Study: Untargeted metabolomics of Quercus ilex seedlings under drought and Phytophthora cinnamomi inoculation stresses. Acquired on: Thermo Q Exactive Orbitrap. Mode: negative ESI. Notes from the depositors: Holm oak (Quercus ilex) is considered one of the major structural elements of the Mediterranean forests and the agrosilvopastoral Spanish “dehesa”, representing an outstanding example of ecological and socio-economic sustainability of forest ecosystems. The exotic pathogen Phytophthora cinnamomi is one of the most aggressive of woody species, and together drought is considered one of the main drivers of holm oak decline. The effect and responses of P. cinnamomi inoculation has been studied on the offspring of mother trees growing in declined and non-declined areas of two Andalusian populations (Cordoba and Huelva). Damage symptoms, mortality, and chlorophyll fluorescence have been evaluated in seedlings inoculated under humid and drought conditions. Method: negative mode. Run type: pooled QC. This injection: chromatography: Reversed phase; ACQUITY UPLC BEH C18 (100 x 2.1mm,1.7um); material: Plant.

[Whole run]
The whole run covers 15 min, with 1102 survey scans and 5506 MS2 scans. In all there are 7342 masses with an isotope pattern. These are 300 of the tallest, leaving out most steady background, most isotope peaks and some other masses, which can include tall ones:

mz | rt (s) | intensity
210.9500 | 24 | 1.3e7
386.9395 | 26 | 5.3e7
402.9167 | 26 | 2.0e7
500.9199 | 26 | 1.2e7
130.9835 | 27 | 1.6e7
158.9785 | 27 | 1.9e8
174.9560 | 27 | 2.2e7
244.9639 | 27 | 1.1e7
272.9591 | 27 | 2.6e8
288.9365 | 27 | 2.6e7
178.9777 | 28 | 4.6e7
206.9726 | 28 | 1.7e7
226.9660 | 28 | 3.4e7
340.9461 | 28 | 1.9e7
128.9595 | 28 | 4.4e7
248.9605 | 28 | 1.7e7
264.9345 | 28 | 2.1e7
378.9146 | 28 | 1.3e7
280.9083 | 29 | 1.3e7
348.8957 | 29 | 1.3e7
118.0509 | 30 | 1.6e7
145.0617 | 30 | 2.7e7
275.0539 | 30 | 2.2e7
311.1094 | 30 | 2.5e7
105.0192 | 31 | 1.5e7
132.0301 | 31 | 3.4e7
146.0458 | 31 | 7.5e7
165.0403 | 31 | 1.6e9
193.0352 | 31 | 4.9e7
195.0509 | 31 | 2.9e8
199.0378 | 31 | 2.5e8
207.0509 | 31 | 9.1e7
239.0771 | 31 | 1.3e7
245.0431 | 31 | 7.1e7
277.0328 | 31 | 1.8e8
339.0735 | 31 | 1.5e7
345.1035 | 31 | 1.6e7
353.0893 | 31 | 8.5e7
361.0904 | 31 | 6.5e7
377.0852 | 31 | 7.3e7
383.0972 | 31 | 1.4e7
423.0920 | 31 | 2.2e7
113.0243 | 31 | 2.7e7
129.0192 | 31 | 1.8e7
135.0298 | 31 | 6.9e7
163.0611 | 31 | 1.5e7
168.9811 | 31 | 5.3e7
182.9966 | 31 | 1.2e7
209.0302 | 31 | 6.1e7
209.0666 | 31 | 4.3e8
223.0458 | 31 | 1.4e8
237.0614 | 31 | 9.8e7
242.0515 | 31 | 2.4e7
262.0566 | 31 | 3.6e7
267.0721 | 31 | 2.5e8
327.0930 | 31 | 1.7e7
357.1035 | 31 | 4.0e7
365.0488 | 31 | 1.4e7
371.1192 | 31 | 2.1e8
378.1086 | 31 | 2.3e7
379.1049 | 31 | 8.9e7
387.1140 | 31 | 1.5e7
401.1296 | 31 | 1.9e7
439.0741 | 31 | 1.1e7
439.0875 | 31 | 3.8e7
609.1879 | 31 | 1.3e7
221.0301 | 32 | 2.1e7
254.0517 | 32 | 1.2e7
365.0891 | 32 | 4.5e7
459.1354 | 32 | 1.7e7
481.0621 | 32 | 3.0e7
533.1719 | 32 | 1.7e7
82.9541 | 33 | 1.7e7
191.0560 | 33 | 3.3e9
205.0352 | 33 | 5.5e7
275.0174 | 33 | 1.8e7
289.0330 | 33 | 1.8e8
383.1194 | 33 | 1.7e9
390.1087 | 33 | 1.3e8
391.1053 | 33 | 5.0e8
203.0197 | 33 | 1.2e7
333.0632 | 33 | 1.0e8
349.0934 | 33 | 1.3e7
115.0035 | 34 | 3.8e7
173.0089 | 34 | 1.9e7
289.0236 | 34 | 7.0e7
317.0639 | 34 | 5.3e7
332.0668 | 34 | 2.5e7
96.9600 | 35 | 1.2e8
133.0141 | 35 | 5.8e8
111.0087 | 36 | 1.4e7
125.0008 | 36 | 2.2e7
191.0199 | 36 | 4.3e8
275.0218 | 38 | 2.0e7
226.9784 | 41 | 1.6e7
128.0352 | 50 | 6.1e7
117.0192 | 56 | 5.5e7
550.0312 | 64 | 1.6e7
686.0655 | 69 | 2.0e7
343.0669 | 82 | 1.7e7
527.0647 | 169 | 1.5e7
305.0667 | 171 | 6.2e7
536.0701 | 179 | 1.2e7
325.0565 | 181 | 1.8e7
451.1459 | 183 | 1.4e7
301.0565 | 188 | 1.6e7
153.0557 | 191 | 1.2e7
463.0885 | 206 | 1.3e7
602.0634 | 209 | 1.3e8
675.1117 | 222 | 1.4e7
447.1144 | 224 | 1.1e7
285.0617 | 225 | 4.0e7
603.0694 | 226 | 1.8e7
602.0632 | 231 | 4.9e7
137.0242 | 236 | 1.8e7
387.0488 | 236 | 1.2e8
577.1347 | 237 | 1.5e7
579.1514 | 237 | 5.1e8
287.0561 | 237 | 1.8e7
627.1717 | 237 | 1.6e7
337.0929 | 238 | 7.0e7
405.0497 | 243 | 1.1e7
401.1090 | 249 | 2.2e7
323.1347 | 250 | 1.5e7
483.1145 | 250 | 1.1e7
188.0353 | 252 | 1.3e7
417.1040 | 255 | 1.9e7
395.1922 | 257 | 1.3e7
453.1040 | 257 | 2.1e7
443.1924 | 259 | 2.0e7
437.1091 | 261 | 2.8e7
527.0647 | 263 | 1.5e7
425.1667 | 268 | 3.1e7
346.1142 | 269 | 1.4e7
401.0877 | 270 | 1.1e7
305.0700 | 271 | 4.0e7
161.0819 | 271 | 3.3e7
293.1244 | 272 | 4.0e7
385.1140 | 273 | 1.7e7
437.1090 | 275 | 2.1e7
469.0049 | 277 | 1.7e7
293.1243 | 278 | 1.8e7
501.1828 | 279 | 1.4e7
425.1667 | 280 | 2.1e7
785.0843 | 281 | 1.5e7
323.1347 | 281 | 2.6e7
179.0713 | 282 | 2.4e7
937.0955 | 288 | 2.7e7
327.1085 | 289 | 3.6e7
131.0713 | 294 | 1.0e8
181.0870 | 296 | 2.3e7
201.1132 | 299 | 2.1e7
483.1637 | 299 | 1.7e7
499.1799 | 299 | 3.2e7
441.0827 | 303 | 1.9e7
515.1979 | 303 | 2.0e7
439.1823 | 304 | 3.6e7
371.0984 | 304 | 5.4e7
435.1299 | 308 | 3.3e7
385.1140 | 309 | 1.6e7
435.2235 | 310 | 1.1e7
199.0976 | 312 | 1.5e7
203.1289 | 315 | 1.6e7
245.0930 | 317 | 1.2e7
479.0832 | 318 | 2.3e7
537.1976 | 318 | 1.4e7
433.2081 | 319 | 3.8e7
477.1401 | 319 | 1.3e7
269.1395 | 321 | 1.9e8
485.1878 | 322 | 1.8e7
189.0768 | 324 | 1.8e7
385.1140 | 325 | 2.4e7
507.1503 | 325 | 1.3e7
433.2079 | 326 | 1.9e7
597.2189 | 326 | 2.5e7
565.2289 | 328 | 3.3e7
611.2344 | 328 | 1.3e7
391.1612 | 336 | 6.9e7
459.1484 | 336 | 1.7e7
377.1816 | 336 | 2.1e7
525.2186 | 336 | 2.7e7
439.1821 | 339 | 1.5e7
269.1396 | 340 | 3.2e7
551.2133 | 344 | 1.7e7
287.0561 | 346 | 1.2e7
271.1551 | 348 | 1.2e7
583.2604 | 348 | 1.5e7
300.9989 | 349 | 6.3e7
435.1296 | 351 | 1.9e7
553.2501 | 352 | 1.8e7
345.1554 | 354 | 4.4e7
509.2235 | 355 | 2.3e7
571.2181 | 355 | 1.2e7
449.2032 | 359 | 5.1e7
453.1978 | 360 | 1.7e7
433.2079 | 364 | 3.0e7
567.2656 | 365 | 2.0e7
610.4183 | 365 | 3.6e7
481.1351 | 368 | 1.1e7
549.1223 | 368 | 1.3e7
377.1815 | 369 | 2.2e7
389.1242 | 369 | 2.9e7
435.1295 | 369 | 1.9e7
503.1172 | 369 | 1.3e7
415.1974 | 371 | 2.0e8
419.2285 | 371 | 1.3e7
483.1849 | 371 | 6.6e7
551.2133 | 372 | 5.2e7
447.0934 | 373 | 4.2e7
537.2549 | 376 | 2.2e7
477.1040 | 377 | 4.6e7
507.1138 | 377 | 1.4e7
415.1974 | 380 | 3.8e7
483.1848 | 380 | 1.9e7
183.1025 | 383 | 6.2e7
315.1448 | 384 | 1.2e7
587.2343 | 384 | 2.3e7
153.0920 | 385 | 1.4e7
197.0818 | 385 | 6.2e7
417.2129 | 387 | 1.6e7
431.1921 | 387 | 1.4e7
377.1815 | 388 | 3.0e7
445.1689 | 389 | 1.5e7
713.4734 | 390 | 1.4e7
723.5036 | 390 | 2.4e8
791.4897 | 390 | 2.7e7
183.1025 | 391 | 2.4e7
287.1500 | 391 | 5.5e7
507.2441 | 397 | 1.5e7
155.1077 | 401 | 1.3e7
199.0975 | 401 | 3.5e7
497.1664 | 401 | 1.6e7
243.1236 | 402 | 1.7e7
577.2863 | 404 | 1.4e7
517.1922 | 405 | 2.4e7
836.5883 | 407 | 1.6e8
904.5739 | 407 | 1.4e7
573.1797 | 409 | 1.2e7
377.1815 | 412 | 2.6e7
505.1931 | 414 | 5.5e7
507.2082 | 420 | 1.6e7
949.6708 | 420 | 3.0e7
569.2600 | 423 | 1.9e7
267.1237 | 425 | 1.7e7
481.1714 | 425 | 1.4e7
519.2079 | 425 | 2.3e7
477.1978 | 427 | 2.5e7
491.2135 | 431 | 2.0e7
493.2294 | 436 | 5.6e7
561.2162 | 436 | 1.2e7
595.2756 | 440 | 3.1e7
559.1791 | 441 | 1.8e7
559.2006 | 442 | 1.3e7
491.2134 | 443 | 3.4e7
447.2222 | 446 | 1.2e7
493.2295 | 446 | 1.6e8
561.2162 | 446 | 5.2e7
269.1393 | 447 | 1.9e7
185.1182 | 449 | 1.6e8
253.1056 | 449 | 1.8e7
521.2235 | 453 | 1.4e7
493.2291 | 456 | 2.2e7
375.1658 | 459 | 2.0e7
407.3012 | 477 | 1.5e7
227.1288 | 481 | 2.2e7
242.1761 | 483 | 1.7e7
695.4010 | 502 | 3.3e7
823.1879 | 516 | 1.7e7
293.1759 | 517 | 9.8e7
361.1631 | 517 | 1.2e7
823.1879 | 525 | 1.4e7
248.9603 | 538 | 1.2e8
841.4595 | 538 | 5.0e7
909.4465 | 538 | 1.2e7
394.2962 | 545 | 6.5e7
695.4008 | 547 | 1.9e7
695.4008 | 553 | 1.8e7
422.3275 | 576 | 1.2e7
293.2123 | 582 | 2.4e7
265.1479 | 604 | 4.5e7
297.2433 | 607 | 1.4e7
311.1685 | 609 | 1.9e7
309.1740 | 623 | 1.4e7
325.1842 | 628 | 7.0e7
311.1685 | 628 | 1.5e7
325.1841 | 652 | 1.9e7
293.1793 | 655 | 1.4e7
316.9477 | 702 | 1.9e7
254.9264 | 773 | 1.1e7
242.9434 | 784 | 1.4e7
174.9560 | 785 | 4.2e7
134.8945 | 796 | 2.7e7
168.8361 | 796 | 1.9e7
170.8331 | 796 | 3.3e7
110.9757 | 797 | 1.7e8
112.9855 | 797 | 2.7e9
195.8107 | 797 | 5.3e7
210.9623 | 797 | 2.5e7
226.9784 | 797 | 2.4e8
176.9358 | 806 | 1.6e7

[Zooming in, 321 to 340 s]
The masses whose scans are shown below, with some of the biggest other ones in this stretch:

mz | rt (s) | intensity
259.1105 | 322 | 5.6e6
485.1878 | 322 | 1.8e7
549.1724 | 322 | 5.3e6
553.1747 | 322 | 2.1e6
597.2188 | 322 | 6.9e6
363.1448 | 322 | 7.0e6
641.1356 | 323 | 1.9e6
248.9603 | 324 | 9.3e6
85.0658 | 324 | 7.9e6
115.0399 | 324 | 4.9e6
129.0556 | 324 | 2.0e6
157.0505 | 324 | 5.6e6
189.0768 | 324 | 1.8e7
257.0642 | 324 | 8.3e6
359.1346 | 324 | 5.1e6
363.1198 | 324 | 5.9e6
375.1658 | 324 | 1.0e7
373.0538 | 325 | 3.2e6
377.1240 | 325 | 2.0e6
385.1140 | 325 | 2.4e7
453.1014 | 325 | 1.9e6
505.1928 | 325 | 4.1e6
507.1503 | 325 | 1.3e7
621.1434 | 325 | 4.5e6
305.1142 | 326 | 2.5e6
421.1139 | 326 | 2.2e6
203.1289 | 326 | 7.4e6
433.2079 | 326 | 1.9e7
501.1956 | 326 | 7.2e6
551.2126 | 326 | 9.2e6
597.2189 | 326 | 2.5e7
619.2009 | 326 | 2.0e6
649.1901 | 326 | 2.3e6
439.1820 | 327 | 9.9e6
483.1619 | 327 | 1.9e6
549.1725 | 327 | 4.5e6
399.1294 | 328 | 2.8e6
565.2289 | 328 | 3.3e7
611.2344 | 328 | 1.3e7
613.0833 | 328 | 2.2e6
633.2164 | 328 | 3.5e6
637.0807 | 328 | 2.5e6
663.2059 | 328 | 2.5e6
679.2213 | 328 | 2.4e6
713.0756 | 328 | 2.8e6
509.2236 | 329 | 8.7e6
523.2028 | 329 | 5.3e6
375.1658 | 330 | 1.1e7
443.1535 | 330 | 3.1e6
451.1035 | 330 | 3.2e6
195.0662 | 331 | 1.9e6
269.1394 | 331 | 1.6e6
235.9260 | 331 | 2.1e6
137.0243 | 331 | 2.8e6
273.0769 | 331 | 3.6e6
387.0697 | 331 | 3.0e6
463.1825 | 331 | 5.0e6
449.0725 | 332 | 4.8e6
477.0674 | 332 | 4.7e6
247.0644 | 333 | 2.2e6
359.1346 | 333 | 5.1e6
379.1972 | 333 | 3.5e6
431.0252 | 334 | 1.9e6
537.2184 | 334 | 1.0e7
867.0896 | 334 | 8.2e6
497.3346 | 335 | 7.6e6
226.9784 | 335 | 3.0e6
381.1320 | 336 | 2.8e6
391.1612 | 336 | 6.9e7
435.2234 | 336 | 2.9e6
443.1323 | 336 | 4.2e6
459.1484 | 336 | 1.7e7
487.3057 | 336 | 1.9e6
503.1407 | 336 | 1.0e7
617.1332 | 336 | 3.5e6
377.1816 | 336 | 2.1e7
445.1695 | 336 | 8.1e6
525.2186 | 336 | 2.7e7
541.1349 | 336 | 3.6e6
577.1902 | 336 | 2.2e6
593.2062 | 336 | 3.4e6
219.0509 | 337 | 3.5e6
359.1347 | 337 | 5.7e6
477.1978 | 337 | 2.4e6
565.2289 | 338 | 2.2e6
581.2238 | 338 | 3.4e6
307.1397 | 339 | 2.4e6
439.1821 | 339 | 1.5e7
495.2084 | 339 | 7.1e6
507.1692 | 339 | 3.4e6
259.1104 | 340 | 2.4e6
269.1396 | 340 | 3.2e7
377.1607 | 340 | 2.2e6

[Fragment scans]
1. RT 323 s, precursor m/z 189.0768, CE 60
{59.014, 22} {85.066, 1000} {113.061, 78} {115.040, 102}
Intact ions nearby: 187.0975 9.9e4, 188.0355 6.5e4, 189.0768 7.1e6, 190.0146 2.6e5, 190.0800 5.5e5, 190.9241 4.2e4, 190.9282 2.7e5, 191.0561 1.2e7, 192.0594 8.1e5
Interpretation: Composition C8H13O5-; not identified further.
Assigned peaks:
  115.040: C5H7O3- (C3H6O2 lost)
  113.061: C6H9O2- (C2H4O3 lost)
  85.066: C5H9O- (C3H4O4 lost)

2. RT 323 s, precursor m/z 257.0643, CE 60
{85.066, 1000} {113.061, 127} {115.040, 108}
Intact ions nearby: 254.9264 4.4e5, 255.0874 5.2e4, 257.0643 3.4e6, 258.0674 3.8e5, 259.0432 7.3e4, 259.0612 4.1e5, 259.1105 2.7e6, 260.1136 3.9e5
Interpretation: Likely formula C8H14O5 ([M-H+HCOONa]-, ion C9H14NaO7-). This ion alone may not settle the call.
Assigned peaks:
  115.040: C5H7O3- (C4H7NaO4 lost)
  113.061: C6H9O2- (C3H5NaO5 lost)
  85.066: C5H9O- (C4H5NaO6 lost)

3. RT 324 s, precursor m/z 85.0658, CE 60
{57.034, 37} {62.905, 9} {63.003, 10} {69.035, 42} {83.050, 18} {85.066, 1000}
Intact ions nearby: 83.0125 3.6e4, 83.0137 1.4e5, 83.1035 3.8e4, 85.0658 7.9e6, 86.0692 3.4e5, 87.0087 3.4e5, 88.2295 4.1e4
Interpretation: Elutes with scan 2, which has this ion among its fragments, so it may be a piece broken off in the ion source. Going by this scan only: Likely formula C5H10O ([M-H]-, ion C5H9O-).
Chance of each structure for C5H10O [M-H]-:
  PRENOL, CC(C)=CCO, p=12%
  2-Methyl-2-buten-1-ol, CC=C(C)CO, p=4%
  Pentanal, CCCCC=O, p=4%
  other, p=80%
Assigned peaks:
  85.066: precursor
  69.035: C4H5O- (CH4 lost)
  57.034: C3H5O- (C2H4 lost)

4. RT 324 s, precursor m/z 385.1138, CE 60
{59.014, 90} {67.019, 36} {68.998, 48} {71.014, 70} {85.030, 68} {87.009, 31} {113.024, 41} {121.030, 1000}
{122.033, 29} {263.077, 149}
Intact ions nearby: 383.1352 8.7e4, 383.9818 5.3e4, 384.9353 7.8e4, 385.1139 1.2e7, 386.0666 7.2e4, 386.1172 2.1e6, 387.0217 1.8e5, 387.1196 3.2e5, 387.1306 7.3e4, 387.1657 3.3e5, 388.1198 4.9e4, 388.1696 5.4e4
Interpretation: [M-H]- of C17H22O10; a weak lead is COC1C(C(=O)O)OC(OCC(O)COC(=O)c2ccccc2)C(O)C1O or something close to it. Class: Organooxygen compounds.
Assigned peaks:
  263.077: C10H15O8- (C7H6O2 lost)
  121.030: C7H5O2-
  113.024: C5H5O3-
  85.030: C4H5O2-
  71.014: C3H3O2-
  68.998: C3HO2-
  59.014: C2H3O2-

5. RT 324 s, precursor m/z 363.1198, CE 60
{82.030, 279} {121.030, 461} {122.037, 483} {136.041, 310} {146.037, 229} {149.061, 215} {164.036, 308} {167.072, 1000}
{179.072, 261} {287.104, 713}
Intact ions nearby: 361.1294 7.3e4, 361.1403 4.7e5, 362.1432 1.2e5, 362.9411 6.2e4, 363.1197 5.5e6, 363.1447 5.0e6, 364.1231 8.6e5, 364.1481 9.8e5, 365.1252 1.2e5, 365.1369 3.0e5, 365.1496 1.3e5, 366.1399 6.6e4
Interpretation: Likely formula C17H20N2O7 ([M-H]-, ion C17H19N2O7-). A better scan would help confirm this.
Assigned peaks:
  287.104: C15H15N2O4- (C2H4O3 lost)
  179.072: C10H11O3- (C7H8N2O4 lost)
  167.072: C9H11O3- (C8H8N2O4 lost)
  164.036: C8H6NO3- (C9H13NO4 lost)
  149.061: C9H9O2-
  146.037: C9H6O2-•
  136.041: C7H6NO2-
  122.037: C7H6O2-•
  121.030: C7H5O2-
  82.030: C4H4NO-

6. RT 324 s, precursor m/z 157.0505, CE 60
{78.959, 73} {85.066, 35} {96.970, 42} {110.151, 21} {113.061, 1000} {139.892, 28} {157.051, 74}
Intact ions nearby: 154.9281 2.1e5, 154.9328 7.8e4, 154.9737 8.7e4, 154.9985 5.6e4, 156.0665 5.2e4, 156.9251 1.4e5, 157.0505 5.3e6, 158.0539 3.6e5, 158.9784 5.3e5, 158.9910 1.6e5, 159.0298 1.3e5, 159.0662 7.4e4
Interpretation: Likely formula C7H10O4 ([M-H]-, ion C7H9O4-).
Assigned peaks:
  157.051: precursor
  113.061: C6H9O2- (CO2 lost)

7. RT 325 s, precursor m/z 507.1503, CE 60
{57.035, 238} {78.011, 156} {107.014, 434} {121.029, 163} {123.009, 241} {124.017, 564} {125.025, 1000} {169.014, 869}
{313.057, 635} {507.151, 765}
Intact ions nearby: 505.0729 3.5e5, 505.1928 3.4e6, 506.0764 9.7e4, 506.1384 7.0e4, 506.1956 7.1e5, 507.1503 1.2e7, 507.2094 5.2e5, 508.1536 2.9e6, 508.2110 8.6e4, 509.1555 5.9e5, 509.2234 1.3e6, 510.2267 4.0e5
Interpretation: Composition C24H27O12-; not identified further. Class: Organooxygen compounds.
Assigned peaks:
  507.151: precursor
  313.057: C13H13O9- (C11H14O3 lost)
  169.014: C7H5O5-
  125.025: C6H5O3-
  124.017: C6H4O3-•
  121.029: C7H5O2-
  57.035: C3H5O-

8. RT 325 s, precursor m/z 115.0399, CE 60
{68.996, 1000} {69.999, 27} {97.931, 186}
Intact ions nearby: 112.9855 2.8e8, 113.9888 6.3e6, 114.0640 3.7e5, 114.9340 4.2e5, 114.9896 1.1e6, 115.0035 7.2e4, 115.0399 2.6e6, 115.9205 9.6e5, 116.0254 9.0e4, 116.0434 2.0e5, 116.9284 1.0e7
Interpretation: Elutes with scan 2, whose fragments include this mass, so it may be a piece formed before the scan. From this scan alone: Tentative composition C5H7O3-. Some main peaks are unassigned, so the spectrum may be mixed.

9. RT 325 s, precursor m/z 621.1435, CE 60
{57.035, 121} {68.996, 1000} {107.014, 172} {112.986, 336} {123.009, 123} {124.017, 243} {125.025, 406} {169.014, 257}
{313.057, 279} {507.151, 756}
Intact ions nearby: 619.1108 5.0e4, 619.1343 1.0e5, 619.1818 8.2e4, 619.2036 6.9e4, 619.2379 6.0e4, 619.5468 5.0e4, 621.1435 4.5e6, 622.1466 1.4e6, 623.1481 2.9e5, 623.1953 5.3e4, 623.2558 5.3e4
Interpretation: Composition C26H28F3O14-; not identified further. This ion alone may not settle the call.
Assigned peaks:
  169.014: C7H5O5-
  125.025: C6H5O3-
  124.017: C6H4O3-•
  112.986: C2F3O2-
  68.996: CF3-
  57.035: C3H5O-

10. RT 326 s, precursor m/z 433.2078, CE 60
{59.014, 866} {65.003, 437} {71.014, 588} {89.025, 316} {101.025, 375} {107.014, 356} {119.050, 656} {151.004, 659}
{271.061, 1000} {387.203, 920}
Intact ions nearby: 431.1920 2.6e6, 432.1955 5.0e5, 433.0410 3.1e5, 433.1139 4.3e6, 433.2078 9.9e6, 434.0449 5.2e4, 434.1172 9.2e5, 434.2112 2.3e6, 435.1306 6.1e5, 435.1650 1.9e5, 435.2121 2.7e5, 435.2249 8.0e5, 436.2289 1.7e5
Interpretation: Composition C20H33O10-; not identified further.
Assigned peaks:
  387.203: C19H31O8- (CH2O2 lost)
  119.050: C8H7O-
  101.025: C4H5O3-
  89.025: C3H5O3-
  71.014: C3H3O2-
  65.003: C4HO-
  59.014: C2H3O2-

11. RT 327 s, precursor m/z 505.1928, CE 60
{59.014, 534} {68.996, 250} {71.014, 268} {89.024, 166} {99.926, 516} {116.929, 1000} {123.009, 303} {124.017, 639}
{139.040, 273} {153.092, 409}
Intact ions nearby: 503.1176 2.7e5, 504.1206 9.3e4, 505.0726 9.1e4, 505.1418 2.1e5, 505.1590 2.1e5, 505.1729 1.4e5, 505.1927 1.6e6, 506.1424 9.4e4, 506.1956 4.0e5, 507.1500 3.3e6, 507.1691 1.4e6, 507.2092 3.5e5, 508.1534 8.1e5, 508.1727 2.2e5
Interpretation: Likely formula C22H34O13 ([M-H]-, ion C22H33O13-). A better scan would help confirm this.
Assigned peaks:
  153.092: C9H13O2-
  139.040: C7H7O3-
  124.017: C6H4O3-•
  89.024: C3H5O3-
  71.014: C3H3O2-
  59.014: C2H3O2-

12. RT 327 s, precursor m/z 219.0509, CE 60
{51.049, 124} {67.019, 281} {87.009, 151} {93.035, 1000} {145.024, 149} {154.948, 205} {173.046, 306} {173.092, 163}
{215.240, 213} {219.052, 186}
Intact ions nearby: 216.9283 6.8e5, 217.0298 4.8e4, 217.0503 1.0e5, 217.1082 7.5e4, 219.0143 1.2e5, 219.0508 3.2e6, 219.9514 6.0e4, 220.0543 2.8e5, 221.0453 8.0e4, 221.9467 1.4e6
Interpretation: Composition C8H11O7-; not identified further.
Assigned peaks:
  219.052: precursor
  173.046: C7H9O5- (CH2O2 lost)
  93.035: C6H5O- (C2H6O6 lost)
  87.009: C3H3O3- (C5H8O4 lost)
  67.019: C4H3O- (C4H8O6 lost)

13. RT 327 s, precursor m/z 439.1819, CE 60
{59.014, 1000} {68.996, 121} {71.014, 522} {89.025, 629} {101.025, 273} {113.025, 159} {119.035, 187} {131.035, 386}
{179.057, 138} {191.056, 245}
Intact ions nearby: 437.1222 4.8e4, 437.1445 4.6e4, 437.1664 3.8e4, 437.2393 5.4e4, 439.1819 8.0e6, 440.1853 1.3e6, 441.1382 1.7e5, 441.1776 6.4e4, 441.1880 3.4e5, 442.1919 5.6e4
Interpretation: Composition C18H31O12-; not identified further.
Assigned peaks:
  191.056: C7H11O6-
  179.057: C6H11O6-
  131.035: C5H7O4-
  119.035: C4H7O4-
  113.025: C5H5O3-
  101.025: C4H5O3-
  89.025: C3H5O3-
  71.014: C3H3O2-
  59.014: C2H3O2-

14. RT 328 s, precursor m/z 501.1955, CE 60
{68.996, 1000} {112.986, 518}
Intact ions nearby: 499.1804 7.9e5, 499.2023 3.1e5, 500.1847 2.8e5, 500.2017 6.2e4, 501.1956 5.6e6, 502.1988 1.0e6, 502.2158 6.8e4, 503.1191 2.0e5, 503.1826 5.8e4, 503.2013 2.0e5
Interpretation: Composition C21H34NaO12-; not identified further. This ion alone may not settle the call.
Assigned peaks:
  112.986: C2H2NaO4-
  68.996: CH2NaO2-

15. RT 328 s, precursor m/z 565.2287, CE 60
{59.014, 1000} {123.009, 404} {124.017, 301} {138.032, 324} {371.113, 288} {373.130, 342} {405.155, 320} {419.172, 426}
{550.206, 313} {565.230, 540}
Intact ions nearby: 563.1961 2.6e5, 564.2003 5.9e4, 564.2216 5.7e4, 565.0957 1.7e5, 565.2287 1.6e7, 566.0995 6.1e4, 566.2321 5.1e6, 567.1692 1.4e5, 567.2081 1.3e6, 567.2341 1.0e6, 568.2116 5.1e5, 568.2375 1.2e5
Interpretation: Composition C28H37O12-; not identified further.
Assigned peaks:
  565.230: precursor
  550.206: C27H34O12-•
  419.172: C22H27O8- (C6H10O4 lost)
  405.155: C21H25O8- (C7H12O4 lost)
  373.130: C20H21O7- (C8H16O5 lost)
  371.113: C20H19O7- (C8H18O5 lost)
  138.032: C7H6O3-•
  124.017: C6H4O3-•
  59.014: C2H3O2-

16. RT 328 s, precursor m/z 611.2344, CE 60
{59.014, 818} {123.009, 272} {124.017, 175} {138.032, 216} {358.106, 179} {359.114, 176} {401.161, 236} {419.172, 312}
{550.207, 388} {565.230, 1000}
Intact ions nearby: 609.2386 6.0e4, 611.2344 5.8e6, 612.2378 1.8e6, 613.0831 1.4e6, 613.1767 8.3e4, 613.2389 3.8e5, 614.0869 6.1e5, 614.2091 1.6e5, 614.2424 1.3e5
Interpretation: Elutes with scan 15, and the two masses fit one molecule, C28H38O12, as [M-H]- there and [M+HCOO]- here. The ion is then C29H39O14-.
Assigned peaks:
  565.230: C28H37O12- (CH2O2 lost)
  550.207: C27H34O12-•
  419.172: C22H27O8- (C7H12O6 lost)
  401.161: C22H25O7-
  359.114: C19H19O7-
  358.106: C19H18O7-•
  138.032: C7H6O3-•
  124.017: C6H4O3-•
  59.014: C2H3O2-

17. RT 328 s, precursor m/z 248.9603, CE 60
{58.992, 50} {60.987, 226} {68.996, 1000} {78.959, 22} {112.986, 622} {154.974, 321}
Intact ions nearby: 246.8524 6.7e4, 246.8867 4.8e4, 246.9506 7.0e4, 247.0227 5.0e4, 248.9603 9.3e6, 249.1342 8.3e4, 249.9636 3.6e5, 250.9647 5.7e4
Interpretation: Composition C4F6NaO4-; not identified further. This ion alone may not settle the call.
Assigned peaks:
  154.974: C2F4NaO2- (C2F2O2 lost)
  112.986: C2F3O2- (C2F3NaO2 lost)
  68.996: CF3- (C3F3NaO4 lost)

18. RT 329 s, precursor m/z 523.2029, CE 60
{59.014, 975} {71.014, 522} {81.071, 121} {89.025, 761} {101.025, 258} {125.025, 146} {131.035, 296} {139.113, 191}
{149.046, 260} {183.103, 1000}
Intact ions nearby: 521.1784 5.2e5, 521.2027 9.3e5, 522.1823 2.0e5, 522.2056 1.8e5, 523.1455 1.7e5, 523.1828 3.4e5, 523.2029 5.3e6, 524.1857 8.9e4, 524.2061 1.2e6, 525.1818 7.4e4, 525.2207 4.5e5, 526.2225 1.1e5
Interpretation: Likely formula C21H34O12 ([M+HCOO]-, ion C22H35O14-).
Chance of each structure for C21H34O12 [M+HCOO]-:
  CC(C)(O)C1CC=C(C(=O)OC2OC(COC3OCC(O)C(O)C3O)C(O)C(O)C2O)CC1, p=12%
  C=CC(C)(O)CCC=C(C)C(=O)OC1OC(COC2OCC(O)C(O)C2O)C(O)C(O)C1O (in silico), p=3%
  other, p=85%
Assigned peaks:
  183.103: C10H15O3-
  149.046: C5H9O5-
  139.113: C9H15O-
  131.035: C5H7O4-
  125.025: C6H5O3-
  101.025: C4H5O3-
  89.025: C3H5O3-
  81.071: C6H9-
  71.014: C3H3O2-
  59.014: C2H3O2-

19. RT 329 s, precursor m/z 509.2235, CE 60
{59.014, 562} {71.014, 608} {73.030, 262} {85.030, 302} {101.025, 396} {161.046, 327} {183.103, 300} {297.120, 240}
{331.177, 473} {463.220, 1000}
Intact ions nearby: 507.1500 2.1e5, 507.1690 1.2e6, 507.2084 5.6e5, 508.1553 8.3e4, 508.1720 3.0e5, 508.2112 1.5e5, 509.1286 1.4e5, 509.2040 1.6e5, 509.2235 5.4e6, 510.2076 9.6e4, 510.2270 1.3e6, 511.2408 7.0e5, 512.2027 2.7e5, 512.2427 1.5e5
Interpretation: Composition C22H37O13-; not identified further. Class: Prenol lipids.
Assigned peaks:
  463.220: C21H35O11- (CH2O2 lost)
  331.177: C16H27O7- (C6H10O6 lost)
  297.120: C11H21O9-
  183.103: C10H15O3-
  161.046: C6H9O5-
  101.025: C4H5O3-
  85.030: C4H5O2-
  73.030: C3H5O2-
  71.014: C3H3O2-
  59.014: C2H3O2-

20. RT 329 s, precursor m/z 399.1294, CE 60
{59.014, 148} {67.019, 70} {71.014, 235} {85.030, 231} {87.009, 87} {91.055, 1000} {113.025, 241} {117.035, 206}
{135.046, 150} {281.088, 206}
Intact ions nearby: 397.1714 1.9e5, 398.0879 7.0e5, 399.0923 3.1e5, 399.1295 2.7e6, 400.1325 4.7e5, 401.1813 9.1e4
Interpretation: Composition C18H23O10-; not identified further.
Assigned peaks:
  281.088: C10H17O9- (C8H6O lost)
  135.046: C8H7O2-
  117.035: C8H5O-
  113.025: C5H5O3-
  91.055: C7H7-
  87.009: C3H3O3-
  85.030: C4H5O2-
  71.014: C3H3O2-
  67.019: C4H3O-
  59.014: C2H3O2-

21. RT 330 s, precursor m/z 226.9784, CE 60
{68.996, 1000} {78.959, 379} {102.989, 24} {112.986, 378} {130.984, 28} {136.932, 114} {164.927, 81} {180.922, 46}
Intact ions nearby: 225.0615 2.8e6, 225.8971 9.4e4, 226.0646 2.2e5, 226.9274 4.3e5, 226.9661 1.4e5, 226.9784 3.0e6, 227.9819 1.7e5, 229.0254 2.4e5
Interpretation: Composition C4HF6O4-; not identified further. Class: Carboxylic acids and derivatives.
Assigned peaks:
  112.986: C2F3O2- (C2HF3O2 lost)
  68.996: CF3- (C3HF3O4 lost)

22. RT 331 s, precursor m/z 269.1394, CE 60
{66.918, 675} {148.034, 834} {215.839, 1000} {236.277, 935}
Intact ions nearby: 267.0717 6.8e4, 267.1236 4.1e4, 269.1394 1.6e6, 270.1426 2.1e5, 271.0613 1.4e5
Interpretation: Tentative composition C14H21O5-. Some main peaks are unassigned, so the spectrum may be mixed.

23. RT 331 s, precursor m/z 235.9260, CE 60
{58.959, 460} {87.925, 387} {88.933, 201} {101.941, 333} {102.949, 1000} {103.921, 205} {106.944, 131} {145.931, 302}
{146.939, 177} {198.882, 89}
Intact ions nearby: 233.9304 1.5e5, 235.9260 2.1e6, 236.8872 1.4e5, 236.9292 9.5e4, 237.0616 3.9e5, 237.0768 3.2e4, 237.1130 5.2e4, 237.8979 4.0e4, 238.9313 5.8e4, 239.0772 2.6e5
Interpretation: Reads as inorganic or metal-containing ion.

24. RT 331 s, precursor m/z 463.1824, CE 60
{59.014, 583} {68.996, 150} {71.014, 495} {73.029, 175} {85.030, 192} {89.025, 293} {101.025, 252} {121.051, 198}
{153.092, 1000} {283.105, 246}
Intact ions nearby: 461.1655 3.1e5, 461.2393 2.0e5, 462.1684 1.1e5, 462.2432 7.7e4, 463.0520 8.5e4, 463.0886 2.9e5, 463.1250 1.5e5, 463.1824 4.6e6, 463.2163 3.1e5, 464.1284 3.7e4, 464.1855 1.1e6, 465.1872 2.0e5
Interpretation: Likely formula C20H32O12 ([M-H]-, ion C20H31O12-).
Assigned peaks:
  153.092: C9H13O2-
  121.051: C4H9O4-
  101.025: C4H5O3-
  89.025: C3H5O3-
  85.030: C4H5O2-
  73.029: C3H5O2-
  71.014: C3H3O2-
  59.014: C2H3O2-

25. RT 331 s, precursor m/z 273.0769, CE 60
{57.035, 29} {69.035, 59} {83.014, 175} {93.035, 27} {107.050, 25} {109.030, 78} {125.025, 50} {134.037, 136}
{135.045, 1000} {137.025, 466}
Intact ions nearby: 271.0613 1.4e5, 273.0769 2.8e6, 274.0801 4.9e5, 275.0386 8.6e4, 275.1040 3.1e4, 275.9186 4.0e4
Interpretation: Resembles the [M-H]- spectrum of a known compound (O=C1c2cc(O)cc(O)c2OCC1c1ccc(O)c(O)c1, m/z 287.0561); the precursor differs by +H2 -O. Formula C15H14O5, [M-H]-. Likely change: a carbonyl reduced to CH2. Treat the relationship as a lead only.
Assigned peaks:
  137.025: C7H5O3- (C8H8O2 lost)
  135.045: C8H7O2- (C7H6O3 lost)
  134.037: C8H6O2-•
  125.025: C6H5O3- (C9H8O2 lost)
  109.030: C6H5O2- (C9H8O3 lost)
  93.035: C6H5O- (C9H8O4 lost)
  83.014: C4H3O2- (C11H10O3 lost)
  69.035: C4H5O-

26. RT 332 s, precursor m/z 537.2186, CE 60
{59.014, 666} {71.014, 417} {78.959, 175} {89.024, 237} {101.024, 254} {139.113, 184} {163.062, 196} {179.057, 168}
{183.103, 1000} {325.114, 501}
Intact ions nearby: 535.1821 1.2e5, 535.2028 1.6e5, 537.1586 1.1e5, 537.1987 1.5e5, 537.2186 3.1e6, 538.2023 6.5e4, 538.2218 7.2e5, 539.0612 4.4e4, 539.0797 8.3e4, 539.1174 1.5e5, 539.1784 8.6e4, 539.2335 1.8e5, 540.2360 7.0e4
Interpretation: Composition C23H37O14-; not identified further.
Assigned peaks:
  325.114: C12H21O10-
  183.103: C10H15O3-
  179.057: C6H11O6-
  163.062: C6H11O5-
  139.113: C9H15O-
  101.024: C4H5O3-
  89.024: C3H5O3-
  71.014: C3H3O2-
  59.014: C2H3O2-

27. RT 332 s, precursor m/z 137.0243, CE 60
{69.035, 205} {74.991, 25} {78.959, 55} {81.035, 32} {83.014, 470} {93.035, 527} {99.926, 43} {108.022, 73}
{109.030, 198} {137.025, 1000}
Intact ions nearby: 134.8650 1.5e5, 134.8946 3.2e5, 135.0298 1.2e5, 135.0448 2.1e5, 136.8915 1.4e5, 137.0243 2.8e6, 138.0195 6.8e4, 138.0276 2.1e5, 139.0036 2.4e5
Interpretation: Composition C7H5O3-; not identified further. Possibly formed in the source.
Assigned peaks:
  137.025: precursor
  109.030: C6H5O2- (CO lost)
  108.022: C6H4O2-•
  93.035: C6H5O- (CO2 lost)
  83.014: C4H3O2- (C3H2O lost)
  81.035: C5H5O- (C2O2 lost)

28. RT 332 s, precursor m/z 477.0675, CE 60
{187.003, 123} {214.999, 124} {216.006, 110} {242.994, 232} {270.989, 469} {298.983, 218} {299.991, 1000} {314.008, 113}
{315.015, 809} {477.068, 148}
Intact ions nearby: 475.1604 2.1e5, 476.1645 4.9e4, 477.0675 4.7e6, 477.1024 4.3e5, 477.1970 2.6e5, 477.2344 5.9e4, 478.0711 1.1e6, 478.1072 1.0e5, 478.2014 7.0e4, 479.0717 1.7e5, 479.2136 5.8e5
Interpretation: Likely formula C21H18O13 ([M-H]-, ion C21H17O13-).
Chance of each structure for C21H18O13 [M-H]-:
  Stachyanthuside A, COc1c(O)cc2c(=O)oc3c(O)c(OC4OC(CO)C(O)C(O)C4O)cc4c(=O)oc1c2c34, p=7%
  COc1c(O)cc2c(=O)oc3c(OC4OC(CO)C(O)C(O)C4O)c(O)cc4c(=O)oc1c2c34 (in silico), p=6%
  other, p=87%

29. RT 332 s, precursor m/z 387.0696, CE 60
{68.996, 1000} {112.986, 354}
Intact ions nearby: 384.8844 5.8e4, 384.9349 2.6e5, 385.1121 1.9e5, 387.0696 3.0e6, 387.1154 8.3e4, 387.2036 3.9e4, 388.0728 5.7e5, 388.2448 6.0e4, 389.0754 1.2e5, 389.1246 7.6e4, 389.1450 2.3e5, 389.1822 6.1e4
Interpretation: Elutes with scan 25, and together they fit one molecule, C15H14O5, as [M-H]- there and [M+CF3COO]- here. That would make the ion C17H14F3O7-.
Assigned peaks:
  112.986: C2F3O2-
  68.996: CF3-

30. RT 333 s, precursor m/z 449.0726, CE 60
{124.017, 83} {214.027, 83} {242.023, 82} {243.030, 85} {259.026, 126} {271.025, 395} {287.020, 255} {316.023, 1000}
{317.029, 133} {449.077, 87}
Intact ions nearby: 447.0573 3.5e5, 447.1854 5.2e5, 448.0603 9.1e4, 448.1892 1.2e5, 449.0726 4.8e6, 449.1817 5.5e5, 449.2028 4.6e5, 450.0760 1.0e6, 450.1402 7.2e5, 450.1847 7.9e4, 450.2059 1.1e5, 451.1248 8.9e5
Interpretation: Level 3: C20H18O12 | [M-H]- | Myricetin-3-O-xyloside or isomer | c1(O)c(O)cc(-c2oc3cc(O)cc(O)c3c(=O)c2OC2OCC(O)C(O)C2O)cc1O.
Assigned peaks:
  449.077: precursor
  316.023: C15H8O8-•
  259.026: C13H7O6- (C7H10O6 lost)
  243.030: C13H7O5-

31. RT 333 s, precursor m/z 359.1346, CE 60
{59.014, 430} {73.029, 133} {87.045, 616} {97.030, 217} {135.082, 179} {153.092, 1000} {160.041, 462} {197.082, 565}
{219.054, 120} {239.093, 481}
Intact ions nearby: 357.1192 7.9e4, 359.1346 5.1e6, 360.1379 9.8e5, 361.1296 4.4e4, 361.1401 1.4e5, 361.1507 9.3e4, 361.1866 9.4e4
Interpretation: Likely formula C16H24O9 ([M-H]-, ion C16H23O9-).
Assigned peaks:
  239.093: C12H15O5- (C4H8O4 lost)
  197.082: C10H13O4- (C6H10O5 lost)
  153.092: C9H13O2-
  135.082: C9H11O-
  97.030: C5H5O2-
  87.045: C4H7O2-
  73.029: C3H5O2-
  59.014: C2H3O2-

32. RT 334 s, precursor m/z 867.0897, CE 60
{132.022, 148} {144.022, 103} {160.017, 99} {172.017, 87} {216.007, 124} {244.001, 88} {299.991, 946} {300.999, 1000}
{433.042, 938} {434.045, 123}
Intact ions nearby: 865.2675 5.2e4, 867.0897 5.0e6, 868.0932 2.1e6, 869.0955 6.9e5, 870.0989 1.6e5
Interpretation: Composition C38H27O24-; not identified further.
Assigned peaks:
  433.042: C19H13O12-

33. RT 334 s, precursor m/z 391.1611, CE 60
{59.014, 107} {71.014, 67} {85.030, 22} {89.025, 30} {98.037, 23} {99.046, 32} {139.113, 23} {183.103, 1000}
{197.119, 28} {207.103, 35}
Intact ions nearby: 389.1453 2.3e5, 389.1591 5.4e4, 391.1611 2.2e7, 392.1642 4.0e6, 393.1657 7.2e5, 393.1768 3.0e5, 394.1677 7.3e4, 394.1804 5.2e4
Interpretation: Likely formula C16H26O8 ([M+HCOO]-, ion C17H27O10-).
Chance of each structure for C16H26O8 [M+HCOO]-:
  CC(=CCO)CCC=C(C)C(=O)OC1OC(CO)C(O)C(O)C1O, p=7%
  CC(=CCCC(C)=CC(=O)OC1OC(CO)C(O)C(O)C1O)CO (in silico), p=5%
  other, p=88%
Assigned peaks:
  183.103: C10H15O3-
  71.014: C3H3O2-
  59.014: C2H3O2-

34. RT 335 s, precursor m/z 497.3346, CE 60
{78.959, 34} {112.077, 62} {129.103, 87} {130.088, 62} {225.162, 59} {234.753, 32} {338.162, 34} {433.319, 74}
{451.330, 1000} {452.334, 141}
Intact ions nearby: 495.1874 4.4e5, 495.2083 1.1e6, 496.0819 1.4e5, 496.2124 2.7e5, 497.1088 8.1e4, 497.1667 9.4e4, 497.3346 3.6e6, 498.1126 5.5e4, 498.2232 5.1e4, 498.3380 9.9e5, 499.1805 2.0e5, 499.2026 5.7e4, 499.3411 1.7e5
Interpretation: Tentative composition C25H45N4O6-.
Assigned peaks:
  451.330: C24H43N4O4- (CH2O2 lost)
  433.319: C24H41N4O3- (CH2O2 + H2O lost)
  130.088: C6H12NO2-
  129.103: C6H13N2O-
  112.077: C6H10NO-

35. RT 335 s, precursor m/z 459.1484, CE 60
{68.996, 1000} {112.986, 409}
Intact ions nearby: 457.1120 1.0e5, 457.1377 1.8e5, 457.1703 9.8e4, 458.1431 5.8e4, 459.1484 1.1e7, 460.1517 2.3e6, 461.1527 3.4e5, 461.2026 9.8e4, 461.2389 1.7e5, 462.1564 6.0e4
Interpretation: Appears at about the same time as scan 33, and the two masses fit one molecule, C16H26O8, as [M+HCOO]- there and [M+HCOO+HCOONa]- here. So this ion is probably C18H28NaO12-.
Assigned peaks:
  112.986: C2H2NaO4-
  68.996: CH2NaO2-

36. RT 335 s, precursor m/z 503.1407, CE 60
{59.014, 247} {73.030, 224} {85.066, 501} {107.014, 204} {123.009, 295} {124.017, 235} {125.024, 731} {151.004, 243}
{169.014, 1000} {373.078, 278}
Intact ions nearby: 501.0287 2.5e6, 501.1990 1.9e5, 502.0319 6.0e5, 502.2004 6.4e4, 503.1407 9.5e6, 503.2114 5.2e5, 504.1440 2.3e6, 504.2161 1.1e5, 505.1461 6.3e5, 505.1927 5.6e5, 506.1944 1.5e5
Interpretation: Composition C21H27O14-; not identified further.
Assigned peaks:
  373.078: C15H17O11- (C6H10O3 lost)
  169.014: C7H5O5-
  125.024: C6H5O3-
  124.017: C6H4O3-•
  85.066: C5H9O-
  73.030: C3H5O2-
  59.014: C2H3O2-

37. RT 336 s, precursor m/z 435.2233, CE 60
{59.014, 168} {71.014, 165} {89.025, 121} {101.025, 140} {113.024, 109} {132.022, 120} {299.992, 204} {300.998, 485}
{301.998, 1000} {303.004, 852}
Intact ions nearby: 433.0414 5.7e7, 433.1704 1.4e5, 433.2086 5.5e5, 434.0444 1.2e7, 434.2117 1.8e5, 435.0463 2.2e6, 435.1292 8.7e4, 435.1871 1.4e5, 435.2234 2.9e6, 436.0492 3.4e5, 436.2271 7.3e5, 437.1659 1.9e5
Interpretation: Likely formula C19H34O8 ([M+HCOO]-, ion C20H35O10-). Some main peaks are unassigned, so the spectrum may be mixed.

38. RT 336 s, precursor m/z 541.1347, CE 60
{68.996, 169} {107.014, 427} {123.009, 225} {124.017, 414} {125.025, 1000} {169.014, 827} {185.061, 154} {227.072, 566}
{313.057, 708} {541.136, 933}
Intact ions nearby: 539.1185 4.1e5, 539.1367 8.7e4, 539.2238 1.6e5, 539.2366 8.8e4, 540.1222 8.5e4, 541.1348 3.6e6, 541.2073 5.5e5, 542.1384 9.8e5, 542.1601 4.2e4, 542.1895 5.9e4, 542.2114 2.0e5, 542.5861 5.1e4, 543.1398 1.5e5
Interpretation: Composition C27H25O12-; not identified further. Class: Stilbenes.
Assigned peaks:
  541.136: precursor
  313.057: C13H13O9-
  227.072: C14H11O3-
  185.061: C12H9O2-
  169.014: C7H5O5-
  125.025: C6H5O3-
  124.017: C6H4O3-•

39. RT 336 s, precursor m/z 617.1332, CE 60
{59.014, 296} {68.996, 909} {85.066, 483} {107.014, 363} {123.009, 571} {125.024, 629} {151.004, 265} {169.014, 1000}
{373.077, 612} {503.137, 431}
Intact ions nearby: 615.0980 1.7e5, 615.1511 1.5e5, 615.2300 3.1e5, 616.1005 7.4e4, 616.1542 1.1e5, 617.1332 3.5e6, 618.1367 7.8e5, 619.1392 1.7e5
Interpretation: Composition C23H28F3O16-; not identified further. This ion alone may not settle the call.
Assigned peaks:
  373.077: C15H17O11-
  169.014: C7H5O5-
  125.024: C6H5O3-
  85.066: C5H9O-
  68.996: CF3-
  59.014: C2H3O2-

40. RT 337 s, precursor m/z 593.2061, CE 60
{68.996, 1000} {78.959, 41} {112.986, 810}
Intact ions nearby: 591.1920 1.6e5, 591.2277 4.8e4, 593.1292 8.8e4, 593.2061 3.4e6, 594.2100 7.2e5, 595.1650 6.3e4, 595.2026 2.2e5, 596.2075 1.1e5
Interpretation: Tentative composition C23H38NaO16-. This ion alone may not settle the call.
Assigned peaks:
  112.986: C2H2NaO4-
  68.996: CH2NaO2-

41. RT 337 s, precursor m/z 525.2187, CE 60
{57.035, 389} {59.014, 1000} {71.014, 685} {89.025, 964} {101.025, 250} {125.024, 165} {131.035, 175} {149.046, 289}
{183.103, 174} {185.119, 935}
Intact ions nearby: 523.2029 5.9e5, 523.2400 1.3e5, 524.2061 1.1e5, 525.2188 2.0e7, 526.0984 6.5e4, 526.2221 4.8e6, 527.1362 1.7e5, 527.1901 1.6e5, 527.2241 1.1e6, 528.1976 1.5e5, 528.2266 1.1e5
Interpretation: Likely formula C21H36O12 ([M+HCOO]-, ion C22H37O14-).
Assigned peaks:
  185.119: C10H17O3-
  183.103: C10H15O3-
  149.046: C5H9O5-
  131.035: C5H7O4-
  125.024: C6H5O3-
  101.025: C4H5O3-
  89.025: C3H5O3-
  71.014: C3H3O2-
  59.014: C2H3O2-
  57.035: C3H5O-

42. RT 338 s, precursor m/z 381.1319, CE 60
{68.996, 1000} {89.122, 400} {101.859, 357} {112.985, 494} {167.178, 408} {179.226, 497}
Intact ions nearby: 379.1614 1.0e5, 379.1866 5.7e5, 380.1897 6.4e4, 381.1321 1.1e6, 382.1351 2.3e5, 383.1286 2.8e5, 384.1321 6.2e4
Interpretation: Comes out with scan 33, and together they fit one molecule, C16H26O8, as [M+HCOO]- there and [M+Cl]- here. Without that clue: Tentative composition C15H26O9P-. This ion alone may not settle the call. Some main peaks are unassigned, so the spectrum may be mixed.

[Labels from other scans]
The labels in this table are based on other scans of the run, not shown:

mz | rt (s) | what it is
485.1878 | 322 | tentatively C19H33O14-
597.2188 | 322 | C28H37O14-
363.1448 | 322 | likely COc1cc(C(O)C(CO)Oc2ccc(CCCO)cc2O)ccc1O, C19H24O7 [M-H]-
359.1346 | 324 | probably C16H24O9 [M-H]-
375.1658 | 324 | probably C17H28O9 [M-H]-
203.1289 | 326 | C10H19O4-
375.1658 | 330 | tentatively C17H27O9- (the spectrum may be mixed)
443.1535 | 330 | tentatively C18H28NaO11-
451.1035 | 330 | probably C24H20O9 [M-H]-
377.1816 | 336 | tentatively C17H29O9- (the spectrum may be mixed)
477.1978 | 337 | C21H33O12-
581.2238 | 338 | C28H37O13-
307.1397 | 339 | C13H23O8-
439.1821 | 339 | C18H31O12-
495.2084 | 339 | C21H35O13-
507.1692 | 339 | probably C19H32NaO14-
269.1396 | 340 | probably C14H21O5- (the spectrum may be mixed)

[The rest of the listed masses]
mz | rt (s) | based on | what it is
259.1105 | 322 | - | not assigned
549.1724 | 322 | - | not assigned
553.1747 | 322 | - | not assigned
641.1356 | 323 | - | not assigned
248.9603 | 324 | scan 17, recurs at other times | probably C4F6NaO4- (perhaps background, or a peak's tail)
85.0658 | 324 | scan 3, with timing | C5H9O-, probably an in-source fragment of the molecule that gives 257.0642 (C8H14O5)
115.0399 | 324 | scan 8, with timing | C5H7O3-, probably an in-source fragment of the molecule that gives 257.0642 (C8H14O5)
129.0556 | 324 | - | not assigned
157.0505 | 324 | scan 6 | probably C7H10O4 [M-H]-
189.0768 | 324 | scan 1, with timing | probably [M-H]- of the molecule that gives 257.0642 (C8H14O5)
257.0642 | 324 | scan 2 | probably C8H14O5 [M-H+HCOONa]-
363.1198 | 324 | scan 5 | probably C17H20N2O7 [M-H]-
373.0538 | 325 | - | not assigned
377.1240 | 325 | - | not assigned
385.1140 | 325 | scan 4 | tentatively COC1C(C(=O)O)OC(OCC(O)COC(=O)c2ccccc2)C(O)C1O or an isomer, C17H22O10 [M-H]-
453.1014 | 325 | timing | probably [M-H+HCOONa]- of the molecule that gives 385.1140 (C17H22O10)
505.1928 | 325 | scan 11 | probably C22H34O13 [M-H]-
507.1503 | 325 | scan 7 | C24H27O12-
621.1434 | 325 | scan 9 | probably C26H28F3O14-
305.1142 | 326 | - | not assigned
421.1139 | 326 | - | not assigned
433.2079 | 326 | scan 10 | C20H33O10-
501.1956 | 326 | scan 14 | probably C21H34NaO12-
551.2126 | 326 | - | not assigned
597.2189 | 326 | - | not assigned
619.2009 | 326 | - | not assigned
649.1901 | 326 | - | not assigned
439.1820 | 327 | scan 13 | C18H31O12-
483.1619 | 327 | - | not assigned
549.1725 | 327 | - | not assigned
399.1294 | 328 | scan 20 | C18H23O10-
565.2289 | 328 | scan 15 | C28H37O12-, which with 611.2344, 633.2164 and 679.2213 fits [M-H]- of C28H38O12
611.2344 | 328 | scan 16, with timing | probably [M+HCOO]- of the molecule that gives 565.2289 (C28H38O12)
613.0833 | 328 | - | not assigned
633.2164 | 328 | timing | probably [M-H+HCOONa]- of the molecule that gives 565.2289 (C28H38O12)
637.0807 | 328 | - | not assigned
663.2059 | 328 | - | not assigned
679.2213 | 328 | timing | probably [M+CF3COO]- of the molecule that gives 565.2289 (C28H38O12)
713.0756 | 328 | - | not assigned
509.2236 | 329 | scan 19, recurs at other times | C22H37O13- (perhaps background, or a peak's tail)
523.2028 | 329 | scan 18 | probably C21H34O12 [M+HCOO]-
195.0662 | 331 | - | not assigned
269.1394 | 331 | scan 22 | tentatively C14H21O5- (the spectrum may be mixed)
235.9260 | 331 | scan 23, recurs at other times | probably an inorganic or metal-containing ion (perhaps background, or a peak's tail)
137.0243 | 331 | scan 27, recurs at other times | C7H5O3- (perhaps background, or a peak's tail)
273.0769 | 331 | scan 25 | probably C15H14O5 [M-H]-
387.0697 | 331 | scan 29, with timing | probably [M+CF3COO]- of the molecule that gives 273.0769 (C15H14O5)
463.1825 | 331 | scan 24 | probably C20H32O12 [M-H]-
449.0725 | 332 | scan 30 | tentatively Myricetin-3-O-xyloside or an isomer, C20H18O12 [M-H]-
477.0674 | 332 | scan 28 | probably C21H18O13 [M-H]-
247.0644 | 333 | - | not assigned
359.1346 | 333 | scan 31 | probably C16H24O9 [M-H]-
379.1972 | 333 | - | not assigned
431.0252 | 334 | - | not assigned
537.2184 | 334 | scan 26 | C23H37O14-
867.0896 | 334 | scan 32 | C38H27O24-
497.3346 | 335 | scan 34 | tentatively C25H45N4O6-
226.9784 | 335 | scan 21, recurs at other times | C4HF6O4- (perhaps background, or a peak's tail)
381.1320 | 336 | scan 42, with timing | tentatively C15H26O9P- (the spectrum may be mixed), though it may just be [M+Cl]- of the molecule that gives 391.1612 (C16H26O8)
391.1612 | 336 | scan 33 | probably C16H26O8 [M+HCOO]-
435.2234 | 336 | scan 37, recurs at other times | probably C19H34O8 [M+HCOO]- (the spectrum may be mixed) (perhaps background, or a peak's tail)
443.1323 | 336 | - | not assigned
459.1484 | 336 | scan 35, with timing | probably [M+HCOO+HCOONa]- of the molecule that gives 391.1612 (C16H26O8)
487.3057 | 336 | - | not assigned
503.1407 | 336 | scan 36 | C21H27O14-
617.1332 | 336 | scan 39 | probably C23H28F3O16-
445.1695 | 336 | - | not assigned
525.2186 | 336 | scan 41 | probably C21H36O12 [M+HCOO]-
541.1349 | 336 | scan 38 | C27H25O12-
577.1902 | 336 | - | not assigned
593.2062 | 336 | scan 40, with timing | probably [M+HCOO+HCOONa]- of the molecule that gives 525.2186 (C21H36O12)
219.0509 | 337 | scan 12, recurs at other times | C8H11O7- (perhaps background, or a peak's tail)
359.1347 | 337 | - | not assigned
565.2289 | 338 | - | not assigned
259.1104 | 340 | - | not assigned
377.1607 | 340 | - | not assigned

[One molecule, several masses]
- At 324 s, 4 masses probably come from one molecule, C8H14O5: 257.0642 [M-H+HCOONa]-, 189.0768 [M-H]-, 85.0658 fragment and 115.0399 fragment.
- At 325 s, 2 masses probably come from one molecule, tentatively COC1C(C(=O)O)OC(OCC(O)COC(=O)c2ccccc2)C(O)C1O or an isomer (C17H22O10): 385.1140 [M-H]- and 453.1014 [M-H+HCOONa]-.
- At 328 s, 4 masses probably come from one molecule, C28H38O12: 565.2289 [M-H]-, 611.2344 [M+HCOO]-, 633.2164 [M-H+HCOONa]- and 679.2213 [M+CF3COO]-.
- At 331 s, 2 masses probably come from one molecule, C15H14O5: 273.0769 [M-H]- and 387.0697 [M+CF3COO]-.
- At 336 s, 2 masses probably come from one molecule, C16H26O8: 391.1612 [M+HCOO]- and 459.1484 [M+HCOO+HCOONa]-.
- At 336 s, 2 masses probably come from one molecule, C21H36O12: 525.2186 [M+HCOO]- and 593.2062 [M+HCOO+HCOONa]-.